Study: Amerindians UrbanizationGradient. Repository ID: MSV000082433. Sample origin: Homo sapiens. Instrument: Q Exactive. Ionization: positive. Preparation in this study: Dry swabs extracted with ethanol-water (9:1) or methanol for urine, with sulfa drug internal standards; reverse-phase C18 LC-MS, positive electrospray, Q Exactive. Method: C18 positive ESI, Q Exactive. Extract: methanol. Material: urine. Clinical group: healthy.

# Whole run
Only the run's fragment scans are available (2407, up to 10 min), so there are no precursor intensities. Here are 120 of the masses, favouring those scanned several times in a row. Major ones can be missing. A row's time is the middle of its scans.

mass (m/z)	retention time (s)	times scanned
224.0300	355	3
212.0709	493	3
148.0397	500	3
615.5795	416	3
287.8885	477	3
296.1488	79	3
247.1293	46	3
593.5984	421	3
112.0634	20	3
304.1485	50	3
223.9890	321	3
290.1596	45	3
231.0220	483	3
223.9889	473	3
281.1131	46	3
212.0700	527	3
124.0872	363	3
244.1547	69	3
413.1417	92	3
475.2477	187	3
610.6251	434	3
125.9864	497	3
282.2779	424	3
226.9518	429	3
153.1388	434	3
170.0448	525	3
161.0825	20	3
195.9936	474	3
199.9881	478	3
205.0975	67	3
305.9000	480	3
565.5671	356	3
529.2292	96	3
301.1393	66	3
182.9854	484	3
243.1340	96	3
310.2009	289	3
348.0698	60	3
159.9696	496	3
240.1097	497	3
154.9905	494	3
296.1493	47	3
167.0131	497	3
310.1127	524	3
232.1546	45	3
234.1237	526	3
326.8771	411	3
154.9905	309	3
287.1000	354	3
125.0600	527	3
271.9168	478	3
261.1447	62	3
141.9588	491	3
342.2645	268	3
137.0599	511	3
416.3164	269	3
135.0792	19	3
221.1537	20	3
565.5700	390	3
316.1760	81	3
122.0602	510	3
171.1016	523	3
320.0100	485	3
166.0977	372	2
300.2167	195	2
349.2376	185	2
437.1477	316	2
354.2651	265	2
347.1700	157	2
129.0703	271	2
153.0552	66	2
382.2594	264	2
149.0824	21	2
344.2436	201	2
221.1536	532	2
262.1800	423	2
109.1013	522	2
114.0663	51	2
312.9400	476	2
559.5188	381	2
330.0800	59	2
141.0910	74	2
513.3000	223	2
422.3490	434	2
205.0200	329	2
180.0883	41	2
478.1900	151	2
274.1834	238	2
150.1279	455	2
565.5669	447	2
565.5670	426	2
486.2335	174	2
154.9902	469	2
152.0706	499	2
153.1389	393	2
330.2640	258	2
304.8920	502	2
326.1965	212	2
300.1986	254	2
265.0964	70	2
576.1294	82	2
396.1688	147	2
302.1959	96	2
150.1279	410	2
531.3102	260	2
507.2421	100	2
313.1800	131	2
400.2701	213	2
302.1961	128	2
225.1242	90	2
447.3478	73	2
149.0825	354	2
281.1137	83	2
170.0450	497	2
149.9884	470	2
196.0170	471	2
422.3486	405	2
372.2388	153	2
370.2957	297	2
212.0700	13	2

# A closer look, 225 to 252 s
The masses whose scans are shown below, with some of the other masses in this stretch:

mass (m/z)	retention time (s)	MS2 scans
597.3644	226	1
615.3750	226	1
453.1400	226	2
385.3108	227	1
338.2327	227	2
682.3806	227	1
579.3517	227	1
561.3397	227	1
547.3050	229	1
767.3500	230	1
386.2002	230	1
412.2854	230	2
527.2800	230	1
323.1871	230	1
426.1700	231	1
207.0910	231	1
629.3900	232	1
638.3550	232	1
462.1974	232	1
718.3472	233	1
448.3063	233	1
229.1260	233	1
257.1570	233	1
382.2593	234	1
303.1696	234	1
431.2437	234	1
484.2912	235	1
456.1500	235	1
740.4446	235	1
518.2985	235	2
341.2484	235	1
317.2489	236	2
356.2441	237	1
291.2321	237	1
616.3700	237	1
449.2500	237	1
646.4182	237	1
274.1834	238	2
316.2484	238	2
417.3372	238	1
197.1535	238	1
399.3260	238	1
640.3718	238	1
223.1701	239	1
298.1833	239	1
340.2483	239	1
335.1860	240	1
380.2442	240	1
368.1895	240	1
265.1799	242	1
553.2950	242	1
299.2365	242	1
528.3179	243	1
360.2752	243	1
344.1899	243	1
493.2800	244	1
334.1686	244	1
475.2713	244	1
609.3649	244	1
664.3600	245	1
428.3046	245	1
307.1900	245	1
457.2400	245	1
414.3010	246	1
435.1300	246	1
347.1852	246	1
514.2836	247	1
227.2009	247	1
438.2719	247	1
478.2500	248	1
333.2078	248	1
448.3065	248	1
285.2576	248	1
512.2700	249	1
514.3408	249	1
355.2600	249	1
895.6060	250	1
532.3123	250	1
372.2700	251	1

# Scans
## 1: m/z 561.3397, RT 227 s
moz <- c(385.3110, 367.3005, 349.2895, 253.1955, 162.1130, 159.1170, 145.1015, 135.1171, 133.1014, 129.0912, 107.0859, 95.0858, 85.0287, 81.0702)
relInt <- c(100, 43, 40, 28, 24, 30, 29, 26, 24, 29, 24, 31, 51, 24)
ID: Likely formula C32H52O10 ([M+H-2H2O]+, ion C32H49O8+).
Peaks: 81.0702 = C6H9+; 85.0287 = C4H5O2+; 95.0858 = C7H11+; 107.0859 = C8H11+; 129.0912 = C7H13O2+; 133.1014 = C10H13+; 135.1171 = C10H15+; 145.1015 = C11H13+; 159.1170 = C12H15+; 253.1955 = C19H25+; 349.2895 = C26H37+; 367.3005 = C26H39O+ loss of C6H10O7; 385.3110 = C26H41O2+ loss of C6H8O6

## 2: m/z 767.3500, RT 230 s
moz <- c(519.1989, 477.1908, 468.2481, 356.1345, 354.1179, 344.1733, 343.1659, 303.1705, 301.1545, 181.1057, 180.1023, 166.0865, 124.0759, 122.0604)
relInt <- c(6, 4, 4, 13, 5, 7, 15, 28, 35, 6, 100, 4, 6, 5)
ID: Likely formula C39H50N4O12 ([M+H]+, ion C39H51N4O12+).
Peaks: 122.0604 = C7H8NO+; 124.0759 = C7H10NO+; 180.1023 = C10H14NO2+; 301.1545 = C17H21N2O3+; 303.1705 = C17H23N2O3+; 343.1659 = C19H23N2O4+; 354.1179 = C16H20NO8+; 356.1345 = C16H22NO8+; 477.1908 = C28H29O7+; 519.1989 = C25H31N2O10+

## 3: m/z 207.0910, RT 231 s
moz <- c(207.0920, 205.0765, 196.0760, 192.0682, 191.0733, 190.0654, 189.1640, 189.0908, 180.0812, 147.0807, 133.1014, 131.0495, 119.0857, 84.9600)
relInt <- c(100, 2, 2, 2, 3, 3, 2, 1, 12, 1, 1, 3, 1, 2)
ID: Likely formula C14H10N2 ([M+H]+, ion C14H11N2+).
Chance of each structure for C14H10N2 [M+H]+: Phenanthrene-9,10-diimine, N=C1C(=N)c2ccccc2-c2ccccc21 0.23; C1=CNC2=C(N1)c1cccc3cccc2c13 0.09; not listed 0.68
Peaks: 180.0812 = C13H10N+ loss of HCN; 190.0654 = C14H8N+ loss of NH3; 191.0733 = C14H9N+•; 192.0682 = C13H8N2+•; 207.0920 = precursor

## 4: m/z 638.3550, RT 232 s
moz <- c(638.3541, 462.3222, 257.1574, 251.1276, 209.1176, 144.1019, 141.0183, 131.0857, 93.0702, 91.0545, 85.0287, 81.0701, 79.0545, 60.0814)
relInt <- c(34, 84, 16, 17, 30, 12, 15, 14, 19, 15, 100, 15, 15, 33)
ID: Likely formula C33H51NO11 ([M+H]+, ion C33H52NO11+).
Peaks: 60.0814 = C3H10N+; 79.0545 = C6H7+; 81.0701 = C6H9+; 85.0287 = C4H5O2+; 91.0545 = C7H7+; 93.0702 = C7H9+; 131.0857 = C10H11+; 141.0183 = C6H5O4+; 144.1019 = C7H14NO2+; 209.1176 = C12H17O3+; 251.1276 = C14H19O4+; 462.3222 = C27H44NO5+ loss of C6H8O6; 638.3541 = precursor

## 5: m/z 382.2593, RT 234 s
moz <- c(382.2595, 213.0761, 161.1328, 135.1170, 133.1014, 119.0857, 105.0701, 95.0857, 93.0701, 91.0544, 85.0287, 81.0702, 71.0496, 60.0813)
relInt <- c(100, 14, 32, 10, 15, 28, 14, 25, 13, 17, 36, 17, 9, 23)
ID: CAR 14:3;O, C21H35NO5, [M+H]+; acylcarnitine by its class-specific fragments. The places of the oxygens and of any double bond are not determined.
Peaks: 60.0813 = C3H10N+; 71.0496 = C4H7O+; 81.0702 = C6H9+; 85.0287 = C4H5O2+; 91.0544 = C7H7+; 93.0701 = C7H9+; 95.0857 = C7H11+; 105.0701 = C8H9+; 119.0857 = C9H11+; 133.1014 = C10H13+; 135.1170 = C10H15+; 161.1328 = C12H17+; 213.0761 = C10H13O5+ loss of C11H23N; 382.2595 = precursor

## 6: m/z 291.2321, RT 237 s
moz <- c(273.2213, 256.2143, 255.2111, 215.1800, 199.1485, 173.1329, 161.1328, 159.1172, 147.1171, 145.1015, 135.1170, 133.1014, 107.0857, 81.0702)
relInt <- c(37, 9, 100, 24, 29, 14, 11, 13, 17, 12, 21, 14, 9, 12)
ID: The ion is C19H31O2+.
Peaks: 81.0702 = C6H9+; 107.0857 = C8H11+ loss of C11H20O2; 133.1014 = C10H13+ loss of C9H18O2; 135.1170 = C10H15+ loss of C9H16O2; 145.1015 = C11H13+ loss of C8H18O2; 147.1171 = C11H15+ loss of C8H16O2; 159.1172 = C12H15+ loss of C7H16O2; 161.1328 = C12H17+ loss of C7H14O2; 173.1329 = C13H17+ loss of C6H14O2; 215.1800 = C16H23+ loss of C3H8O2; 255.2111 = C19H27+ loss of 2 H2O; 273.2213 = C19H29O+ loss of H2O

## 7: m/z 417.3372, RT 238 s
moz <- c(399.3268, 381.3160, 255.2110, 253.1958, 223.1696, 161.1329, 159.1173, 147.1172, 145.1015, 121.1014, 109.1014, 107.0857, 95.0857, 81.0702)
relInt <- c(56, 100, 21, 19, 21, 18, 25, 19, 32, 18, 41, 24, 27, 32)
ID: The ion is C27H45O3+.
Peaks: 81.0702 = C6H9+; 95.0857 = C7H11+; 107.0857 = C8H11+; 109.1014 = C8H13+; 121.1014 = C9H13+; 145.1015 = C11H13+; 147.1172 = C11H15+; 159.1173 = C12H15+; 161.1329 = C12H17+; 223.1696 = C14H23O2+ loss of C13H22O; 255.2110 = C19H27+ loss of C8H18O3; 381.3160 = C27H41O+ loss of 2 H2O; 399.3268 = C27H43O2+ loss of H2O

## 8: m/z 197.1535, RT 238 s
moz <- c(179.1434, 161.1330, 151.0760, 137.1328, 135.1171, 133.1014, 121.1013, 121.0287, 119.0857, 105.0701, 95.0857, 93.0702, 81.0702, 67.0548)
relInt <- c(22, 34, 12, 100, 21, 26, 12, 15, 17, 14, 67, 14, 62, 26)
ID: The ion is C12H21O2+.
Peaks: 67.0548 = C5H7+ loss of C7H14O2; 81.0702 = C6H9+ loss of C6H12O2; 93.0702 = C7H9+ loss of C5H12O2; 95.0857 = C7H11+ loss of C5H10O2; 105.0701 = C8H9+; 119.0857 = C9H11+; 121.1013 = C9H13+ loss of C3H8O2; 133.1014 = C10H13+; 135.1171 = C10H15+ loss of C2H6O2; 137.1328 = C10H17+ loss of C2H4O2; 161.1330 = C12H17+ loss of 2 H2O; 179.1434 = C12H19O+ loss of H2O

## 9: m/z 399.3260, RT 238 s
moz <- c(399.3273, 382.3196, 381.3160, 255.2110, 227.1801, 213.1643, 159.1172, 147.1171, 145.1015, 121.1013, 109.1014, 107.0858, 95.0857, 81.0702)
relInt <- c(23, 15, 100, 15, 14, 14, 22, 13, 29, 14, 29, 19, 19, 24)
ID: The ion is C27H43O2+.
Peaks: 81.0702 = C6H9+; 95.0857 = C7H11+; 107.0858 = C8H11+; 109.1014 = C8H13+; 121.1013 = C9H13+; 145.1015 = C11H13+; 147.1171 = C11H15+; 159.1172 = C12H15+; 213.1643 = C16H21+ loss of C11H22O2; 227.1801 = C17H23+ loss of C10H20O2; 255.2110 = C19H27+ loss of C8H16O2; 381.3160 = C27H41O+ loss of H2O; 399.3273 = precursor

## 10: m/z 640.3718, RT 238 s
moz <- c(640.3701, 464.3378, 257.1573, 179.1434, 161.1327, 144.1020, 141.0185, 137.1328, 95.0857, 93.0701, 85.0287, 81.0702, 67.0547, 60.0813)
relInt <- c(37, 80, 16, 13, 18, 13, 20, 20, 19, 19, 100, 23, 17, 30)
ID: Likely formula C33H53NO11 ([M+H]+, ion C33H54NO11+).
Chance of each structure for C33H53NO11 [M+H]+: C[N+](C)(C)CC(CC(=O)[O-])OC(=O)CCCC=CCC=CCC=CCC=CCCCCCOC1OC(C(=O)O)C(O)C(O)C1O (in silico) 0.14; not listed 0.86
Peaks: 60.0813 = C3H10N+; 67.0547 = C5H7+; 81.0702 = C6H9+; 85.0287 = C4H5O2+; 93.0701 = C7H9+; 95.0857 = C7H11+; 137.1328 = C10H17+; 141.0185 = C6H5O4+; 144.1020 = C7H14NO2+; 161.1327 = C12H17+; 179.1434 = C12H19O+; 464.3378 = C27H46NO5+ loss of C6H8O6; 640.3701 = precursor

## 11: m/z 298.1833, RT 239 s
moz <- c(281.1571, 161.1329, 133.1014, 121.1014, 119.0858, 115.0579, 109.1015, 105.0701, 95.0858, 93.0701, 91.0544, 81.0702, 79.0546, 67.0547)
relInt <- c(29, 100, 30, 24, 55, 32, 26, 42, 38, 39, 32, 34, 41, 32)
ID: The ion is best explained as C16H28NO2S+.
Peaks: 67.0547 = C5H7+; 79.0546 = C6H7+; 81.0702 = C6H9+; 91.0544 = C7H7+; 93.0701 = C7H9+; 95.0858 = C7H11+; 105.0701 = C8H9+ loss of C8H19NO2S; 109.1015 = C8H13+ loss of C8H15NO2S; 115.0579 = C6H11S+ loss of C10H17NO2; 119.0858 = C9H11+ loss of C7H17NO2S; 121.1014 = C9H13+ loss of C7H15NO2S; 133.1014 = C10H13+ loss of C6H15NO2S; 161.1329 = C12H17+ loss of C4H11NO2S; 281.1571 = C16H25O2S+ loss of NH3

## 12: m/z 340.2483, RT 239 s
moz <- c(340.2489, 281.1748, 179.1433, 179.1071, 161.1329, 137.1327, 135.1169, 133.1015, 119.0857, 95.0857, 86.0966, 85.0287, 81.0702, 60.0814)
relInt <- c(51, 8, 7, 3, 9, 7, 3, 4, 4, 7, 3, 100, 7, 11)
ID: Fragments are those of a acylcarnitine. Mass fits CAR 12:2, C19H33NO4, as [M+H]+.
Peaks: 60.0814 = C3H10N+; 81.0702 = C6H9+; 85.0287 = C4H5O2+; 95.0857 = C7H11+; 119.0857 = C9H11+; 133.1015 = C10H13+; 137.1327 = C10H17+; 161.1329 = C12H17+ loss of C7H17NO4; 179.1433 = C12H19O+ loss of C7H15NO3; 281.1748 = C16H25O4+ loss of C3H9N; 340.2489 = precursor

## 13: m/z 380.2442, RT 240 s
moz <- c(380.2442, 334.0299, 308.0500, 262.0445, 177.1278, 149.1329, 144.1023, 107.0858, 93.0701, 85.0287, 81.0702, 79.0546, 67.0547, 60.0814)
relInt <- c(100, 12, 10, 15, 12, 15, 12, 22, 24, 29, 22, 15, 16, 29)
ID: Level 3: CAR 14:4;O | C21H33NO5 | [M+H]+. Only the carbons, unsaturation and extra oxygens of the chain are known.
Peaks: 60.0814 = C3H10N+; 67.0547 = C5H7+; 79.0546 = C6H7+; 81.0702 = C6H9+; 85.0287 = C4H5O2+; 93.0701 = C7H9+; 107.0858 = C8H11+; 144.1023 = C7H14NO2+; 149.1329 = C11H17+; 177.1278 = C12H17O+; 380.2442 = precursor

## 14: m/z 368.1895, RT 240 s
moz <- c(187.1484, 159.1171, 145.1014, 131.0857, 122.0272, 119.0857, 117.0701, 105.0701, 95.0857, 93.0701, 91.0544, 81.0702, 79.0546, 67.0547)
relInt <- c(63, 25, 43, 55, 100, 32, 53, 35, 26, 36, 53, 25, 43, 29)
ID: Likely formula C19H29NO4S ([M+H]+, ion C19H30NO4S+).
Peaks: 67.0547 = C5H7+; 79.0546 = C6H7+; 81.0702 = C6H9+; 91.0544 = C7H7+; 93.0701 = C7H9+; 95.0857 = C7H11+; 105.0701 = C8H9+; 117.0701 = C9H9+; 119.0857 = C9H11+; 122.0272 = C3H8NO2S+; 131.0857 = C10H11+; 145.1014 = C11H13+; 159.1171 = C12H15+; 187.1484 = C14H19+ loss of C5H11NO4S

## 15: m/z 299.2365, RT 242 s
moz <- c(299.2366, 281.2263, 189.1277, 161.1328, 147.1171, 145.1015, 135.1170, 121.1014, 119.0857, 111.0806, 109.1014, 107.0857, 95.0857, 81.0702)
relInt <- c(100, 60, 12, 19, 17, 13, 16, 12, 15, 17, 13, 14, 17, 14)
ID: The ion is C21H31O+.
Peaks: 81.0702 = C6H9+; 95.0857 = C7H11+; 107.0857 = C8H11+ loss of C13H20O; 109.1014 = C8H13+ loss of C13H18O; 111.0806 = C7H11O+ loss of C14H20; 119.0857 = C9H11+ loss of C12H20O; 121.1014 = C9H13+ loss of C12H18O; 135.1170 = C10H15+ loss of C11H16O; 145.1015 = C11H13+ loss of C10H18O; 147.1171 = C11H15+ loss of C10H16O; 161.1328 = C12H17+ loss of C9H14O; 189.1277 = C13H17O+ loss of C8H14; 281.2263 = C21H29+ loss of H2O; 299.2366 = precursor

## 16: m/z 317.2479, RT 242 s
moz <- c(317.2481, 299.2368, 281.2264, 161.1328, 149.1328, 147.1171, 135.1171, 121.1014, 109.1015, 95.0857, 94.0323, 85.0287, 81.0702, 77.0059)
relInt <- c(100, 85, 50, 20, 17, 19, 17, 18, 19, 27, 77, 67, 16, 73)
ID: The ion is C21H33O2+.
Chance of each structure for C21H32O2 [M+H]+: CC(=O)C1=CCC2C3CCC4CC(O)CCC4(C)C3CCC12C 0.20; not listed 0.80
Peaks: 81.0702 = C6H9+; 85.0287 = C4H5O2+; 95.0857 = C7H11+; 109.1015 = C8H13+; 121.1014 = C9H13+ loss of C12H20O2; 135.1171 = C10H15+ loss of C11H18O2; 147.1171 = C11H15+ loss of C10H18O2; 149.1328 = C11H17+ loss of C10H16O2; 161.1328 = C12H17+ loss of C9H16O2; 281.2264 = C21H29+ loss of 2 H2O; 299.2368 = C21H31O+ loss of H2O; 317.2481 = precursor

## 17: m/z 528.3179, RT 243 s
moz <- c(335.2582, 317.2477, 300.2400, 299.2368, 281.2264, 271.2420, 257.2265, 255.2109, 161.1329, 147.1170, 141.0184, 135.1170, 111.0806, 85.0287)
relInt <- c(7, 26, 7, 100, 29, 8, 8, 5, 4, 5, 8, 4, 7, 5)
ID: Likely formula C27H42O9 ([M+NH4]+, ion C27H46NO9+).
Peaks: 85.0287 = C4H5O2+; 111.0806 = C7H11O+; 135.1170 = C10H15+; 141.0184 = C6H5O4+; 147.1170 = C11H15+; 255.2109 = C19H27+; 257.2265 = C19H29+; 271.2420 = C20H31+; 281.2264 = C21H29+; 299.2368 = C21H31O+; 317.2477 = C21H33O2+; 335.2582 = C21H35O3+ loss of C6H11NO6

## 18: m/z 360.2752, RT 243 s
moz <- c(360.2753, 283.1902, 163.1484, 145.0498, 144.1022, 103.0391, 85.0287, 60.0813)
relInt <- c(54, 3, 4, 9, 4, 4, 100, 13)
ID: CAR 12:0;O, C19H37NO5, [M+H]+; acylcarnitine by its class-specific fragments.
Peaks: 60.0813 = C3H10N+; 85.0287 = C4H5O2+; 103.0391 = C4H7O3+; 145.0498 = C6H9O4+; 360.2753 = precursor

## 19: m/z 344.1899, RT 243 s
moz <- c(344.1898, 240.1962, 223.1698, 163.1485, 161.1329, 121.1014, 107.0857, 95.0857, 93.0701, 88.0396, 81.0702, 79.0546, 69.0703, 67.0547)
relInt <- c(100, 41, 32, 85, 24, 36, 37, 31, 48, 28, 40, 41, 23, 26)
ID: Likely formula C17H29NO4S ([M+H]+, ion C17H30NO4S+).
Peaks: 67.0547 = C5H7+; 69.0703 = C5H9+; 79.0546 = C6H7+; 81.0702 = C6H9+; 88.0396 = C3H6NO2+; 93.0701 = C7H9+; 95.0857 = C7H11+; 107.0857 = C8H11+; 121.1014 = C9H13+; 161.1329 = C12H17+ loss of C5H13NO4S; 163.1485 = C12H19+ loss of C5H11NO4S; 223.1698 = C14H23O2+ loss of C3H7NO2S; 240.1962 = C14H26NO2+ loss of C3H4O2S; 344.1898 = precursor

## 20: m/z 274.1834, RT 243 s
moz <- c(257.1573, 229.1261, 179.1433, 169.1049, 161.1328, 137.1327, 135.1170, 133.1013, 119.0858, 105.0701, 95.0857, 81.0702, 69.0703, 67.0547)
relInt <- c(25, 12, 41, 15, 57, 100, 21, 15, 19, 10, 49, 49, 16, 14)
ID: The ion is C14H28NO2S+.
Peaks: 67.0547 = C5H7+; 69.0703 = C5H9+; 81.0702 = C6H9+ loss of C8H19NO2S; 95.0857 = C7H11+ loss of C7H17NO2S; 105.0701 = C8H9+; 119.0858 = C9H11+; 133.1013 = C10H13+; 135.1170 = C10H15+; 137.1327 = C10H17+ loss of C4H11NO2S; 161.1328 = C12H17+; 169.1049 = C10H17S+ loss of C4H11NO2; 179.1433 = C12H19O+; 229.1261 = C12H21O2S+ loss of C2H7N; 257.1573 = C14H25O2S+ loss of NH3

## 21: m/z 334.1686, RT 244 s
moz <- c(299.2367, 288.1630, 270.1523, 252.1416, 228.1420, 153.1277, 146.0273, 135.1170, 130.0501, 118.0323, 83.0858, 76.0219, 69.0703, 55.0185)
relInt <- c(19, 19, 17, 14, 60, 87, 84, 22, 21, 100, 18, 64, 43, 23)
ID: Likely formula C15H27NO5S ([M+H]+, ion C15H28NO5S+).
Chance of each structure for C15H27NO5S [M+H]+: CCCCCCCC(CC(=O)O)SCC(NC(C)=O)C(=O)O (in silico) 0.11; CCCCCCCC(O)CC(=O)SCC(NC(C)=O)C(=O)O (in silico) 0.04; not listed 0.85
Peaks: 55.0185 = C3H3O+; 69.0703 = C5H9+; 76.0219 = C2H6NS+; 83.0858 = C6H11+; 118.0323 = C4H8NOS+; 130.0501 = C5H8NO3+; 135.1170 = C10H15+ loss of C5H13NO5S; 146.0273 = C5H8NO2S+ loss of C10H20O3; 153.1277 = C10H17O+ loss of C5H11NO4S; 228.1420 = C12H22NOS+ loss of C3H6O4; 252.1416 = C14H22NOS+; 270.1523 = C14H24NO2S+ loss of CH2O2 + H2O; 288.1630 = C14H26NO3S+ loss of CH2O2

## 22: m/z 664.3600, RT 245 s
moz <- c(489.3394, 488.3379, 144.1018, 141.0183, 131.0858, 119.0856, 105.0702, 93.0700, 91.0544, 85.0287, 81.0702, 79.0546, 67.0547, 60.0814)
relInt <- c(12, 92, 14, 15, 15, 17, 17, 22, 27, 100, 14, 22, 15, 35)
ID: By mass alone: 131.0858 C10H11+, 119.0856 C9H11+, 105.0702 C8H9+, 93.0700 C7H9+, 91.0544 C7H7+, 85.0287 C4H5O2+, 81.0702 C6H9+, 79.0546 C6H7+, 67.0547 C5H7+, 60.0814 C3H10N+. Commonly read as 91.0544 (benzyl or tropylium), 85.0287 (the acylcarnitine marker), though other structures fit. Tentative formulas, best first: C35H55NO9P+, score 0.11. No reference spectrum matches.

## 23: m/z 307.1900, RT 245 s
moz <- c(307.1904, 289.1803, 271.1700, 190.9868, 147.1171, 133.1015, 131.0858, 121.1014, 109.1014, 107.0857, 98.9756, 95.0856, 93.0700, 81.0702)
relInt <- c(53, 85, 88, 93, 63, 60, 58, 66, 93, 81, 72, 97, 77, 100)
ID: The ion is C18H27O4+.
Peaks: 81.0702 = C6H9+; 93.0700 = C7H9+; 95.0856 = C7H11+; 107.0857 = C8H11+; 109.1014 = C8H13+ loss of C10H14O4; 121.1014 = C9H13+ loss of C9H14O4; 131.0858 = C10H11+ loss of C8H16O4; 133.1015 = C10H13+ loss of C8H14O4; 147.1171 = C11H15+ loss of C7H12O4; 271.1700 = C18H23O2+ loss of 2 H2O; 289.1803 = C18H25O3+ loss of H2O; 307.1904 = precursor

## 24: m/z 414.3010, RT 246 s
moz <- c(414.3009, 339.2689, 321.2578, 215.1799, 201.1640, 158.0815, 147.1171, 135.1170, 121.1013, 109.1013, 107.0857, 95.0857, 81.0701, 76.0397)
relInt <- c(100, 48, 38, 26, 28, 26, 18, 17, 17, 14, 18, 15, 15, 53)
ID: [M+H-2H2O]+, C26H43NO5, CC(CCC(=O)NCC(=O)O)C1CCC2C3C(O)CC4CC(O)CCC4(C)C3CCC12C, Glycoursodeoxycholic acid [level 2] The isomer glycodeoxycholic acid (CC(CCC(=O)NCC(=O)O)C1CCC2C3CCC4CC(O)CCC4(C)C3CC(O)C12C) fits about as well.
Peaks: 76.0397 = C2H6NO2+; 81.0701 = C6H9+; 95.0857 = C7H11+; 107.0857 = C8H11+; 109.1013 = C8H13+; 121.1013 = C9H13+; 135.1170 = C10H15+; 147.1171 = C11H15+; 158.0815 = C7H12NO3+; 201.1640 = C15H21+; 215.1799 = C16H23+ loss of C10H17NO3; 321.2578 = C24H33+ loss of C2H7NO3; 339.2689 = C24H35O+ loss of C2H5NO2; 414.3009 = precursor

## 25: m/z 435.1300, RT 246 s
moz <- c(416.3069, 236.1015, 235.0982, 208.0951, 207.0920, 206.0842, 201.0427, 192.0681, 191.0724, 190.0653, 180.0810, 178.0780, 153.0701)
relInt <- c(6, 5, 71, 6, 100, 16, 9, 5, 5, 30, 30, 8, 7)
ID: Tentative formulas, best first: C22H19N4O6+, score 0.16. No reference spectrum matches.

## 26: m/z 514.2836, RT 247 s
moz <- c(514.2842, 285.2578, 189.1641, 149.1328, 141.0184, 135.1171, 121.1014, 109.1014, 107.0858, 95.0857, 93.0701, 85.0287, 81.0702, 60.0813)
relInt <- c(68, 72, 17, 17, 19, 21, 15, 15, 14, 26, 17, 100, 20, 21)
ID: Tentative formulas, best first: C26H44NO7S+, score 0.68. If C26H44NO7S+: assigned product ions: 285.2578 C21H33+, 189.1641 C14H21+, 149.1328 C11H17+, 141.0184 C6H5O4+, 135.1171 C10H15+, 121.1014 C9H13+, 109.1014 C8H13+, 107.0858 C8H11+, 95.0857 C7H11+, 93.0701 C7H9+, 85.0287 C4H5O2+, 81.0702 C6H9+, 60.0813 C3H10N+. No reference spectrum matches.

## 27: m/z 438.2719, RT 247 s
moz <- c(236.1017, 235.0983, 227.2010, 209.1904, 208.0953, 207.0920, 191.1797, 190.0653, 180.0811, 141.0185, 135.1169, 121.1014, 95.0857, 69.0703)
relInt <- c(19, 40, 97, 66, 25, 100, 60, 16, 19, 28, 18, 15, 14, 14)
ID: Likely formula C20H36O9 ([M+NH4]+, ion C20H40NO9+).
Peaks: 69.0703 = C5H9+; 95.0857 = C7H11+; 121.1014 = C9H13+; 135.1169 = C10H15+; 141.0185 = C6H5O4+; 180.0811 = C13H10N+; 190.0653 = C14H8N+; 191.1797 = C14H23+; 209.1904 = C14H25O+; 227.2010 = C14H27O2+

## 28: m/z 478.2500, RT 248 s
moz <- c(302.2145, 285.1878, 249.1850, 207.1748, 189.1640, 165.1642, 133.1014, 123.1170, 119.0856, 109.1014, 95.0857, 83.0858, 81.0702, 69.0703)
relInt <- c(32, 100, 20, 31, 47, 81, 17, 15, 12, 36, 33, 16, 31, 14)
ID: By mass alone: 165.1642 C12H21+, 133.1014 C10H13+, 123.1170 C9H15+, 119.0856 C9H11+, 109.1014 C8H13+, 95.0857 C7H11+, 83.0858 C6H11+, 81.0702 C6H9+, 69.0703 C5H9+. No confident formula. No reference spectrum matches.

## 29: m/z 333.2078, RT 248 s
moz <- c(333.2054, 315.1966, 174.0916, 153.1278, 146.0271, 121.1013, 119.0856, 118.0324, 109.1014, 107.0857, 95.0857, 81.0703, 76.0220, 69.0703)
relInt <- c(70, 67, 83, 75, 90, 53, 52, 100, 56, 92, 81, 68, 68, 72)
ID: The ion is C20H29O4+.
Peaks: 69.0703 = C5H9+; 81.0703 = C6H9+; 95.0857 = C7H11+; 107.0857 = C8H11+; 109.1014 = C8H13+; 119.0856 = C9H11+; 121.1013 = C9H13+; 153.1278 = C10H17O+ loss of C10H12O3; 315.1966 = C20H27O3+ loss of H2O; 333.2054 = precursor

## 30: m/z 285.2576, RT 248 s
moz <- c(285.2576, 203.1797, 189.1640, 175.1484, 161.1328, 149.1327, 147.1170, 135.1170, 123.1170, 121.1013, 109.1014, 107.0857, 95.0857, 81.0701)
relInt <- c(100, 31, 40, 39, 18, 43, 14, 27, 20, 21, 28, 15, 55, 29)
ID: The ion is C21H33+.
Peaks: 81.0701 = C6H9+; 95.0857 = C7H11+ loss of C14H22; 107.0857 = C8H11+ loss of C13H22; 109.1014 = C8H13+ loss of C13H20; 121.1013 = C9H13+ loss of C12H20; 123.1170 = C9H15+ loss of C12H18; 135.1170 = C10H15+ loss of C11H18; 147.1170 = C11H15+ loss of C10H18; 149.1327 = C11H17+ loss of C10H16; 161.1328 = C12H17+ loss of C9H16; 175.1484 = C13H19+ loss of C8H14; 189.1640 = C14H21+ loss of C7H12; 203.1797 = C15H23+ loss of C6H10; 285.2576 = precursor

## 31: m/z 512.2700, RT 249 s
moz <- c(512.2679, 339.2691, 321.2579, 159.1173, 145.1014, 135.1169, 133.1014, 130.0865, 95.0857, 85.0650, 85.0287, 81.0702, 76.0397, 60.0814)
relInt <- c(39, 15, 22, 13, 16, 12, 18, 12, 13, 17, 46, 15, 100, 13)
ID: Best ion formula, uncertain: C26H42NO7S+.
Chance of each structure: CC(CCC(=O)NCC(=O)O)C1CCC2C3CC=C4CC(OS(=O)(=O)O)CCC4(C)C3CCC12C as [M+H]+ 0.27; CC(CCC(=O)NCC(=O)O)C1CCC2C3C(O)CC4CC(OS(=O)(=O)O)CCC4(C)C3CCC12C as [M+H-H2O]+ 0.05; not listed 0.68
Peaks: 60.0814 = C3H10N+; 76.0397 = C2H6NO2+; 81.0702 = C6H9+; 85.0287 = C4H5O2+; 85.0650 = C5H9O+; 95.0857 = C7H11+; 130.0865 = C6H12NO2+; 133.1014 = C10H13+; 135.1169 = C10H15+; 145.1014 = C11H13+; 159.1173 = C12H15+; 321.2579 = C24H33+; 339.2691 = C24H35O+ loss of C2H7NO6S; 512.2679 = precursor

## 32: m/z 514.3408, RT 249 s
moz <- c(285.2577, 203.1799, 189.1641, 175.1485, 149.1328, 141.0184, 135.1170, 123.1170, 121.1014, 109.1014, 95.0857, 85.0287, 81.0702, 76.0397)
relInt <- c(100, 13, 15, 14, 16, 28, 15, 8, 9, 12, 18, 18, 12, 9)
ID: Tentatively Pregnanediol glucuronide, CC(O)C1CCC2C3CCC4CC(OC5OC(C(=O)O)C(O)C(O)C5O)CCC4(C)C3CCC12C or a related isomer (C27H44O8, [M+NH4]+).
Peaks: 81.0702 = C6H9+; 85.0287 = C4H5O2+; 95.0857 = C7H11+; 109.1014 = C8H13+; 121.1014 = C9H13+; 123.1170 = C9H15+; 135.1170 = C10H15+; 141.0184 = C6H5O4+; 149.1328 = C11H17+; 175.1485 = C13H19+; 189.1641 = C14H21+; 203.1799 = C15H23+; 285.2577 = C21H33+

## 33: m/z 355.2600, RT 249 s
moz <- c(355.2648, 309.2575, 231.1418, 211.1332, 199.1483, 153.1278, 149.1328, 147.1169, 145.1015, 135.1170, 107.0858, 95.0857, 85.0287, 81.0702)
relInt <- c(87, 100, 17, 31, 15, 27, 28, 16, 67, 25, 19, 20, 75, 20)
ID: By mass alone: 153.1278 C10H17O+, 149.1328 C11H17+, 147.1169 C11H15+, 145.1015 C11H13+, 135.1170 C10H15+, 107.0858 C8H11+, 95.0857 C7H11+, 85.0287 C4H5O2+, 81.0702 C6H9+. No confident formula. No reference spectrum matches.

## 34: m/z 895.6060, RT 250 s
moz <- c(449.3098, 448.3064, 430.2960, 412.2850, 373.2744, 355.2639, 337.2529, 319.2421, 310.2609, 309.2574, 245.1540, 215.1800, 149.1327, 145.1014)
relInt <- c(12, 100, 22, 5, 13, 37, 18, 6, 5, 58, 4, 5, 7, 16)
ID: Best ion formula, uncertain: C52H83N2O10+.
Peaks: 145.1014 = C11H13+; 149.1327 = C11H17+; 215.1800 = C16H23+; 309.2574 = C23H33+; 319.2421 = C24H31+; 337.2529 = C24H33O+; 355.2639 = C24H35O2+; 373.2744 = C24H37O3+; 412.2850 = C26H38NO3+; 430.2960 = C26H40NO4+; 448.3064 = C26H42NO5+

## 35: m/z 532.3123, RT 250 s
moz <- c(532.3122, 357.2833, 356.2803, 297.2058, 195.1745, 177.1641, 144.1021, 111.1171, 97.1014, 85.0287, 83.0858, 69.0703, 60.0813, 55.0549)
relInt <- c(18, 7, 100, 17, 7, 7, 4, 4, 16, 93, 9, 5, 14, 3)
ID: Best ion formula, uncertain: C26H46NO10+.
Peaks: 60.0813 = C3H10N+; 69.0703 = C5H9+; 83.0858 = C6H11+; 85.0287 = C4H5O2+; 97.1014 = C7H13+; 111.1171 = C8H15+; 177.1641 = C13H21+; 195.1745 = C13H23O+; 297.2058 = C17H29O4+; 356.2803 = C20H38NO4+ loss of C6H8O6; 532.3122 = precursor

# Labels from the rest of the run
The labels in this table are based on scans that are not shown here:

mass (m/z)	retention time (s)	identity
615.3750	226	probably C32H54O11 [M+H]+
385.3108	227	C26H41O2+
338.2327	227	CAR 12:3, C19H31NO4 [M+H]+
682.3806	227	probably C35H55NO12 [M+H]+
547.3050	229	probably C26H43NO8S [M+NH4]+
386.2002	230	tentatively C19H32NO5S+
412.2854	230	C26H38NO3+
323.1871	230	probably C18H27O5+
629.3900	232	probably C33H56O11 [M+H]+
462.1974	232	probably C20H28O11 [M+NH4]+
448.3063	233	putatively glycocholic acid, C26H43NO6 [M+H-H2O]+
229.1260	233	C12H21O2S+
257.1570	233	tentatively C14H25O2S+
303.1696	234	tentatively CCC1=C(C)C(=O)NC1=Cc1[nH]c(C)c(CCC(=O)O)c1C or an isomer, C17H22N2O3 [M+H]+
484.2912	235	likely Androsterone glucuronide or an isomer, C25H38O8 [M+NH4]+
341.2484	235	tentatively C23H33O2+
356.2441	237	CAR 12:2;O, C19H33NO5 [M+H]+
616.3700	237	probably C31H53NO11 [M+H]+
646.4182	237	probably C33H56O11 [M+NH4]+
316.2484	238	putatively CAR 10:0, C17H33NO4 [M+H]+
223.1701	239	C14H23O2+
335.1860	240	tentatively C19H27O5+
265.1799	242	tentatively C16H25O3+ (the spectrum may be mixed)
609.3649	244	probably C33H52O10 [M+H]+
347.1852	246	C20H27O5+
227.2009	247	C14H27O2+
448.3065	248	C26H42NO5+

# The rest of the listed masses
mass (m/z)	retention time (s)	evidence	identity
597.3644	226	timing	probably [M+H-H2O]+ of the molecule that gives 615.3750 (C32H54O11)
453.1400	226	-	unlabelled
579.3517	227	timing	probably [M+H-2H2O]+ of the molecule that gives 615.3750 (C32H54O11)
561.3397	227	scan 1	probably C32H52O10 [M+H-2H2O]+
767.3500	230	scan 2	probably C39H50N4O12 [M+H]+
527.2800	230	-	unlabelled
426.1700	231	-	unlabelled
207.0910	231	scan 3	probably C14H10N2 [M+H]+
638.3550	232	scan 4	probably C33H51NO11 [M+H]+
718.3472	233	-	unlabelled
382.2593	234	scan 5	CAR 14:3;O, C21H35NO5 [M+H]+
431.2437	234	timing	probably [M+H-2H2O]+ of the molecule that gives 484.2912 (likely Androsterone glucuronide or an isomer)
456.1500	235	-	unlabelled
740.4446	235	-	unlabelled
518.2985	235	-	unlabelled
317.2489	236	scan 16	C21H33O2+
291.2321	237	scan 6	C19H31O2+
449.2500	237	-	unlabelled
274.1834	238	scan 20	C14H28NO2S+
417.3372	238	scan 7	C27H45O3+
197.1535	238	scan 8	C12H21O2+
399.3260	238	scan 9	C27H43O2+
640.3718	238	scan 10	probably C33H53NO11 [M+H]+
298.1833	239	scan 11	C16H28NO2S+
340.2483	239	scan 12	CAR 12:2, C19H33NO4 [M+H]+
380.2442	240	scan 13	CAR 14:4;O, C21H33NO5 [M+H]+
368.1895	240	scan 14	probably C19H29NO4S [M+H]+
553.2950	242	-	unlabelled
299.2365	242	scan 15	C21H31O+
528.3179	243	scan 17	probably C27H42O9 [M+NH4]+
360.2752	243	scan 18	CAR 12:0;O, C19H37NO5 [M+H]+
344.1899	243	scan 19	probably C17H29NO4S [M+H]+
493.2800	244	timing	probably [M+H-H2O]+ of the molecule that gives 528.3179 (C27H42O9)
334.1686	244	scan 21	probably C15H27NO5S [M+H]+
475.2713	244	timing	probably [M+H-2H2O]+ of the molecule that gives 528.3179 (C27H42O9)
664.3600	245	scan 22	unlabelled
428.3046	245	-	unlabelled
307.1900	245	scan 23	C18H27O4+
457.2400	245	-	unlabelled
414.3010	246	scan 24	putatively Glycoursodeoxycholic acid or an isomer, C26H43NO5 [M+H-2H2O]+
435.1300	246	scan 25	unlabelled
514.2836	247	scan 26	unlabelled
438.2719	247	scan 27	probably C20H36O9 [M+NH4]+
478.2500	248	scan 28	unlabelled
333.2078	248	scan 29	C20H29O4+
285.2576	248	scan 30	C21H33+
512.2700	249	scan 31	tentatively C26H42NO7S+
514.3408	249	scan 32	tentatively Pregnanediol glucuronide or an isomer, C27H44O8 [M+NH4]+
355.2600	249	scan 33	unlabelled
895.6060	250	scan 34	tentatively C52H83N2O10+
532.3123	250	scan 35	tentatively C26H46NO10+
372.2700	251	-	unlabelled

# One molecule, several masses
- At 226 s, 3 masses probably come from one molecule, C32H54O11: 615.3750 [M+H]+, 597.3644 [M+H-H2O]+ and 579.3517 [M+H-2H2O]+.
- At 235 s, 2 masses probably come from one molecule, likely Androsterone glucuronide or an isomer (C25H38O8): 484.2912 [M+NH4]+ and 431.2437 [M+H-2H2O]+.
- At 243 s, 3 masses probably come from one molecule, C27H42O9: 528.3179 [M+NH4]+, 493.2800 [M+H-H2O]+ and 475.2713 [M+H-2H2O]+.